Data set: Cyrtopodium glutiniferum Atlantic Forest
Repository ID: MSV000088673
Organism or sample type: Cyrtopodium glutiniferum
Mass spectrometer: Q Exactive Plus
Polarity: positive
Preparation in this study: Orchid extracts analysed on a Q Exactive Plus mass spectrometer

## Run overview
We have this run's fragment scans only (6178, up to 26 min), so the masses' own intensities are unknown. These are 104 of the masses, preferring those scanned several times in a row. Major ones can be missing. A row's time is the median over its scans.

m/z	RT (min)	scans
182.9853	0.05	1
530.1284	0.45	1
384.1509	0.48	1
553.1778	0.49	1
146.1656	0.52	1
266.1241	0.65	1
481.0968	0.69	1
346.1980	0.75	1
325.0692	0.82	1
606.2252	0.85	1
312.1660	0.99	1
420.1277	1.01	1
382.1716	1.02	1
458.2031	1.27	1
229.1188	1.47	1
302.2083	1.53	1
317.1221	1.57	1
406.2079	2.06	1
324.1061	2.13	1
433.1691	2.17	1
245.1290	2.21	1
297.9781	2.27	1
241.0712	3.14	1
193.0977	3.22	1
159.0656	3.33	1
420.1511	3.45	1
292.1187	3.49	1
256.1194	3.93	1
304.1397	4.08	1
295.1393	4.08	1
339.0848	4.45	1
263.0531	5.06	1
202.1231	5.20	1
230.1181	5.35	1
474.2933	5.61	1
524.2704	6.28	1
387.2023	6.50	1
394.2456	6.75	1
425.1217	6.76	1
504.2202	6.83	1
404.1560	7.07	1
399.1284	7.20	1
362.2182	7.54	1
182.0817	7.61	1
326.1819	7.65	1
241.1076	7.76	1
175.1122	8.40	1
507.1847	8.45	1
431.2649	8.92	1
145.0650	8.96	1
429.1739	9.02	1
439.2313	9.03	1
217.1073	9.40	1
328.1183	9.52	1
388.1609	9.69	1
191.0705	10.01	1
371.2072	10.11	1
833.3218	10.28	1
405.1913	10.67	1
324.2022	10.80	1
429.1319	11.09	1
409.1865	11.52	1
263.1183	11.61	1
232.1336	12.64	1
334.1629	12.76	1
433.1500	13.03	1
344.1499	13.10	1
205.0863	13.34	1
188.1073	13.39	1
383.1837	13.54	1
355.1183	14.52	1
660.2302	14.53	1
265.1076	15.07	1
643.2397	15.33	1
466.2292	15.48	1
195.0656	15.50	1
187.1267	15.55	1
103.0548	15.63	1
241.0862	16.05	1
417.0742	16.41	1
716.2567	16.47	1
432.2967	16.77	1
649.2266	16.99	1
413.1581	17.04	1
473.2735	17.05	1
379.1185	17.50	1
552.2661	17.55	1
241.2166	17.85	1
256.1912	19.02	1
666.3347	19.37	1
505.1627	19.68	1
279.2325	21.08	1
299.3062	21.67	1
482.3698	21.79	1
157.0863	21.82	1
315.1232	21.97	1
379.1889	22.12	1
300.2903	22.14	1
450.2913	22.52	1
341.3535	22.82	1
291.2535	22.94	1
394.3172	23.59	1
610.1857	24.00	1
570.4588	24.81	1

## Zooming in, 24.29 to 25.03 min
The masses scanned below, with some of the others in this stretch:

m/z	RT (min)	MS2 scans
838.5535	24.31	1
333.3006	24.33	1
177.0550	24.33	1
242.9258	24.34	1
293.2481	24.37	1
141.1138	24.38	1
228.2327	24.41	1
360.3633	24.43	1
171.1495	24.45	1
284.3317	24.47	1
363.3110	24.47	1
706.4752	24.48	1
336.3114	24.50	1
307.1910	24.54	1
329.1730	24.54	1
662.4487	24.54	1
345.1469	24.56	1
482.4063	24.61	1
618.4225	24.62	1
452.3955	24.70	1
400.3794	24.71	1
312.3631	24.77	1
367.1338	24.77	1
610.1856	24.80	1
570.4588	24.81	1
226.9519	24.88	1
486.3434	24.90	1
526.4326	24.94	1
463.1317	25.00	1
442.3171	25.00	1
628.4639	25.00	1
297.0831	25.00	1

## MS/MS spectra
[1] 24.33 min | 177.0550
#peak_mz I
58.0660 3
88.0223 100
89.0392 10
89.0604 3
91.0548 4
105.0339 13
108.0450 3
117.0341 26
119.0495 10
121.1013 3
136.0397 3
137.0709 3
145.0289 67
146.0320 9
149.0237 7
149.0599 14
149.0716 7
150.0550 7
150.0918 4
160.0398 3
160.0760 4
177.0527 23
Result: C10H9O3+; most likely C10H8O3 as [M+H]+. No structure assigned.
Peak assignments:
  149.0599: C9H9O2+ (CO lost)
  149.0237: C8H5O3+ (C2H4 lost)
  145.0289: C9H5O2+ (CH4O lost)
  119.0495: C8H7O+ (C2H2O2 lost)
  117.0341: C8H5O+ (C2H4O2 lost)
  105.0339: C7H5O+ (C3H4O2 lost)
  89.0392: C7H5+ (C3H4O3 lost)

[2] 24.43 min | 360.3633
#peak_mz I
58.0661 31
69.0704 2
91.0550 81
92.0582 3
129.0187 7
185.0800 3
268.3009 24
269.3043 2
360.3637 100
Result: [M]+ of C25H46N: Cetalkonium, CCCCCCCCCCCCCCCC[N+](C)(C)Cc1ccccc1, or an isomer much like it.
Peak assignments:
  360.3637: C25H46N+ (precursor)
  268.3009: C18H38N+ (C7H8 lost)
  91.0550: C7H7+
  58.0661: C3H8N+

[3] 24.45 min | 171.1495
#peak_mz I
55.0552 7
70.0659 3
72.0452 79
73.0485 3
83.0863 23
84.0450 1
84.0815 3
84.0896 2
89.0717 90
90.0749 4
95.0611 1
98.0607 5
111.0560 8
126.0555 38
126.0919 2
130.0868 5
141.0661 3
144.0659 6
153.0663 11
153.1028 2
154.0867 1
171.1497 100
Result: Tentatively 3-Cyclohexyl-1,1-dimethylurea, CN(C)C(=O)NC1CCCCC1 or a related isomer (C9H18N2O, [M+H]+).
Chance of each structure for C9H18N2O [M+H]+:
  3-Cyclohexyl-1,1-dimethylurea, CN(C)C(=O)NC1CCCCC1: 0.26
  other: 0.74
Peak assignments:
  171.1497: C9H19N2O+ (precursor)
  98.0607: C5H8NO+ (C4H11N lost)
  89.0717: C3H9N2O+ (C6H10 lost)
  83.0863: C6H11+ (C3H8N2O lost)
  72.0452: C3H6NO+ (C6H13N lost)
  55.0552: C4H7+

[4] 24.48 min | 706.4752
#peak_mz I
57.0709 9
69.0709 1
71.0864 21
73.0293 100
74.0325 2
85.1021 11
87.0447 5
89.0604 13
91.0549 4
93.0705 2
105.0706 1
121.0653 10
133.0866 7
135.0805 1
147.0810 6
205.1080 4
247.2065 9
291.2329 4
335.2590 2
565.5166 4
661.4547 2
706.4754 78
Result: C36H68NO12+; most likely C36H64O12 as [M+NH4]+. No structure assigned.
Chance of each structure for C36H64O12 [M+NH4]+:
  CCCCCCCCCc1ccc(OCCOCCOCCOCCOCCOCCOCCOCCOCCOCCOC=O)cc1 (in silico): 0.15
  CCCCCCCCCc1ccc(OCCOCCOCCOCCOCCOCCOCCOCCOCCOCC(=O)OC)cc1: 0.08
  CCCCCCCCCc1ccc(OCCOCCOCCOCCOCCOCCOCCOCCOCCOCCC(=O)O)cc1: 0.07
  other: 0.70
Peak assignments:
  706.4754: C36H68NO12+ (precursor)
  291.2329: C19H31O2+
  247.2065: C17H27O+
  147.0810: C10H11O+
  133.0866: C6H13O3+
  121.0653: C8H9O+
  89.0604: C4H9O2+
  87.0447: C4H7O2+
  85.1021: C6H13+
  73.0293: C3H5O2+
  71.0864: C5H11+
  57.0709: C4H9+

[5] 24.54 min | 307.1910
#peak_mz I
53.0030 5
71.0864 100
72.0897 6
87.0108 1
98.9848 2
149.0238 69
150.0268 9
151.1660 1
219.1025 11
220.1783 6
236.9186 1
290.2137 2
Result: C18H27O4+; most likely C18H26O4 as [M+H]+. No structure assigned. Likely class: Benzene and substituted derivatives.
Chance of each structure for C18H26O4 [M+H]+:
  Diisopentyl phthalate, CC(C)CCOC(=O)c1ccccc1C(=O)OCCC(C)C: 0.08
  Dipentyl phthalate, CCCCCOC(=O)c1ccccc1C(=O)OCCCCC: 0.06
  other: 0.86
Peak assignments:
  219.1025: C13H15O3+ (C5H12O lost)
  149.0238: C8H5O3+
  71.0864: C5H11+
  53.0030: C3HO+

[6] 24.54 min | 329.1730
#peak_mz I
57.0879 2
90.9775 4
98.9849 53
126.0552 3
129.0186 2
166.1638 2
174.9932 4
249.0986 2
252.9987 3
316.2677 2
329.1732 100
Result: Appears at about the same time as scan 5, and the two masses fit one molecule, C18H26O4, as [M+H]+ there and [M+Na]+ here. Tentatively 2-O-(3-methylbutyl) 1-O-pentyl benzene-1,2-dicarboxylate, CCCCCOC(=O)c1ccccc1C(=O)OCCC(C)C or a related isomer (C18H26O4, [M+Na]+). Likely class: Benzene and substituted derivatives. Another ion of the same compound would help confirm this.
Peak assignments:
  329.1732: C18H26NaO4+ (precursor)
  129.0186: C5H5O4+

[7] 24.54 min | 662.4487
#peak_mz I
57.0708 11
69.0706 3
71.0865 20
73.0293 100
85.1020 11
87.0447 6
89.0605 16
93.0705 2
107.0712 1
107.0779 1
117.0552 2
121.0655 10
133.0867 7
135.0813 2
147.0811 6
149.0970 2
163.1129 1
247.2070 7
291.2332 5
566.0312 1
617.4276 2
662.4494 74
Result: C34H64NO11+; most likely C34H60O11 as [M+NH4]+. No structure assigned.
Chance of each structure for C34H60O11 [M+NH4]+:
  CCCCCCCCCc1ccc(OCCOCCOCCOCCOCCOCCOCCOCCOCCOC=O)cc1 (in silico): 0.14
  CCCCCCCCCc1ccc(OCCOCCOCCOCCOCCOCCOCCOCCOCCC(=O)O)cc1: 0.13
  CCCCCCCCCc1ccc(OCCOCCOCCOCCOCCOCCOCCOCCOCC(=O)OC)cc1: 0.05
  other: 0.68
Peak assignments:
  662.4494: C34H64NO11+ (precursor)
  291.2332: C19H31O2+
  247.2070: C17H27O+
  147.0811: C10H11O+
  133.0867: C6H13O3+
  121.0655: C8H9O+
  89.0605: C4H9O2+
  87.0447: C4H7O2+
  85.1020: C6H13+
  73.0293: C3H5O2+
  71.0865: C5H11+
  57.0708: C4H9+

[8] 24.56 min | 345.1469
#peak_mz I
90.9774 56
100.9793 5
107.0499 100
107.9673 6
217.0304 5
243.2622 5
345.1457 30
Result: Comes out with scan 6, and together they fit one molecule, C18H26O4, as [M+Na]+ there and [M+K]+ here. The ion is then C18H26KO4+.
Peak assignments:
  345.1457: C18H26KO4+ (precursor)
  107.0499: C7H7O+

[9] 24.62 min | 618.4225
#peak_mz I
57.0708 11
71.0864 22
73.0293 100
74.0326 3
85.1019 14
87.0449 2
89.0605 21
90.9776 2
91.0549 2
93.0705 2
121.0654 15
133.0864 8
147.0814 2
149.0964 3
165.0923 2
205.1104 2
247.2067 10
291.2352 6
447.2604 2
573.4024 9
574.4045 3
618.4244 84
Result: Level 3: related to the [M+NH4]+ ion of Nonoxynol-9, CCCCCCCCCc1ccc(OCCOCCOCCOCCOCCOCCOCCOCCOCCO)cc1, with -CH4 (-16.0313 Da). Formula C32H56O10, [M+NH4]+. The formula is firmer than the structure.
Peak assignments:
  618.4244: C32H60NO10+ (precursor)
  247.2067: C17H27O+
  165.0923: C10H13O2+
  149.0964: C10H13O+
  147.0814: C10H11O+
  133.0864: C6H13O3+
  121.0654: C8H9O+
  93.0705: C7H9+
  91.0549: C7H7+
  89.0605: C4H9O2+
  87.0449: C4H7O2+
  85.1019: C6H13+
  73.0293: C3H5O2+
  71.0864: C5H11+
  57.0708: C4H9+

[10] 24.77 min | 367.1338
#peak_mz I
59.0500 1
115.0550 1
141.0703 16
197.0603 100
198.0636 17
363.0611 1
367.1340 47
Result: C25H19O3+; most likely C25H18O3 as [M+H]+. No structure assigned.
Chance of each structure for C25H18O3 [M+H]+:
  bis(4-phenoxyphenyl)methanone, O=C(c1ccc(Oc2ccccc2)cc1)c1ccc(Oc2ccccc2)cc1: 0.46
  bis[4-(4-hydroxyphenyl)phenyl]methanone, O=C(c1ccc(-c2ccc(O)cc2)cc1)c1ccc(-c2ccc(O)cc2)cc1: 0.03
  other: 0.51
Peak assignments:
  367.1340: C25H19O3+ (precursor)
  197.0603: C13H9O2+
  141.0703: C11H9+

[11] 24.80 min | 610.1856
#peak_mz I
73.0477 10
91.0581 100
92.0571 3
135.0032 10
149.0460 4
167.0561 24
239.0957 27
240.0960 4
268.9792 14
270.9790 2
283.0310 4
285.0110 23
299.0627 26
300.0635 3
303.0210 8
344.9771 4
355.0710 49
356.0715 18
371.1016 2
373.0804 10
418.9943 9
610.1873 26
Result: Likely siloxane background ion.

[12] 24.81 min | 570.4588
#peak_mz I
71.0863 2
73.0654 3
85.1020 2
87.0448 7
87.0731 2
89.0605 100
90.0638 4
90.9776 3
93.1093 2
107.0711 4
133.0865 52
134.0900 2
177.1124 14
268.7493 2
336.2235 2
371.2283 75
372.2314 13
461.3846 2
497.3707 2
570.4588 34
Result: C29H64NO9+; most likely C29H60O9 as [M+NH4]+. No structure assigned.
Chance of each structure for C29H60O9 [M+NH4]+:
  CCCCCCCCCCCC(C)OCCOCCOCCOCCOCCOCCOCCOCCO: 0.26
  CCCCCCCCCCCCCOCCOCCOCCOCCOCCOCCOCCOCCO: 0.14
  CCCCCCCCCCC(CC)OCCOCCOCCOCCOCCOCCOCCOCCO (in silico): 0.04
  CCCCCCC(CCCCCC)OCCOCCOCCOCCOCCOCCOCCOCCO (in silico): 0.03
  other: 0.53
Peak assignments:
  570.4588: C29H64NO9+ (precursor)
  177.1124: C8H17O4+
  133.0865: C6H13O3+
  89.0605: C4H9O2+
  87.0448: C4H7O2+

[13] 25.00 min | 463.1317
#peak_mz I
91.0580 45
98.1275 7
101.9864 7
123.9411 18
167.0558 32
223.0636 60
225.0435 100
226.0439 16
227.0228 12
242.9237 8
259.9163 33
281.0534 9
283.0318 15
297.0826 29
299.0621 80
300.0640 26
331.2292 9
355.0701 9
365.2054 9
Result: Likely siloxane background ion.

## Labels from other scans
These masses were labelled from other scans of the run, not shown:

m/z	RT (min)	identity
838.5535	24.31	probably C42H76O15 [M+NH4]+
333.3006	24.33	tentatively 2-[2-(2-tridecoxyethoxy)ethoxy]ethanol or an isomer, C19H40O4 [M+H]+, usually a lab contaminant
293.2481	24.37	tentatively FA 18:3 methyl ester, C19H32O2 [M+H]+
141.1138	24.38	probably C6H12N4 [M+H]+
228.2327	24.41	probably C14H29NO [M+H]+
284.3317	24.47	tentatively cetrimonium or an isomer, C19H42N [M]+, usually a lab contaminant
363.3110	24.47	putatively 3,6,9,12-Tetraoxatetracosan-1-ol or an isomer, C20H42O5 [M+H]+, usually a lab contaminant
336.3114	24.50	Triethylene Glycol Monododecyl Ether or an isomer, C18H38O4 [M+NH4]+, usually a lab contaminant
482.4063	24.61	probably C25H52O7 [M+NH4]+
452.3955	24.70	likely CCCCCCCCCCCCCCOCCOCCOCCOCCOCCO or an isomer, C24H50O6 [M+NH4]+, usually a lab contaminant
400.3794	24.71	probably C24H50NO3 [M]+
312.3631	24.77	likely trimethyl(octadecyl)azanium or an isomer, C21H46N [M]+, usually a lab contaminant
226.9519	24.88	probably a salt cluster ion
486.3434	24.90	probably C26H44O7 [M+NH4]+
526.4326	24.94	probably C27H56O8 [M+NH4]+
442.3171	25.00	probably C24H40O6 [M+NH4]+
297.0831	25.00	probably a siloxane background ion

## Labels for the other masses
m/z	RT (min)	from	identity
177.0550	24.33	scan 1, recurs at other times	probably C10H8O3 [M+H]+ (perhaps background, or a peak's tail)
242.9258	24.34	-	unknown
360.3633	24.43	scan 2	Cetalkonium or an isomer, C25H46N [M]+, usually a lab contaminant
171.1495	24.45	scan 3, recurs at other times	tentatively 3-Cyclohexyl-1,1-dimethylurea or an isomer, C9H18N2O [M+H]+ (perhaps background, or a peak's tail)
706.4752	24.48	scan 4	probably C36H64O12 [M+NH4]+
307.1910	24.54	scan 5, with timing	probably [M+H]+ of the molecule that gives 329.1730 (C18H26O4), usually a lab contaminant
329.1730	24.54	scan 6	tentatively 2-O-(3-methylbutyl) 1-O-pentyl benzene-1,2-dicarboxylate or an isomer, C18H26O4 [M+Na]+, usually a lab contaminant
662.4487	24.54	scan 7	probably C34H60O11 [M+NH4]+
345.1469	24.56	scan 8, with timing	probably [M+K]+ of the molecule that gives 329.1730 (C18H26O4), usually a lab contaminant
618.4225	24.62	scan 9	probably C32H56O10 [M+NH4]+
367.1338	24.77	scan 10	probably C25H18O3 [M+H]+
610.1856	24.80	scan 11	probably a siloxane background ion
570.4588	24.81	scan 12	probably C29H60O9 [M+NH4]+
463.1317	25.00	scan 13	probably a siloxane background ion
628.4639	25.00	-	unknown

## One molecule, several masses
- At 24.54 min, 3 masses probably come from one molecule, tentatively 2-O-(3-methylbutyl) 1-O-pentyl benzene-1,2-dicarboxylate or an isomer (C18H26O4), usually a lab contaminant: 329.1730 [M+Na]+, 307.1910 [M+H]+ and 345.1469 [M+K]+.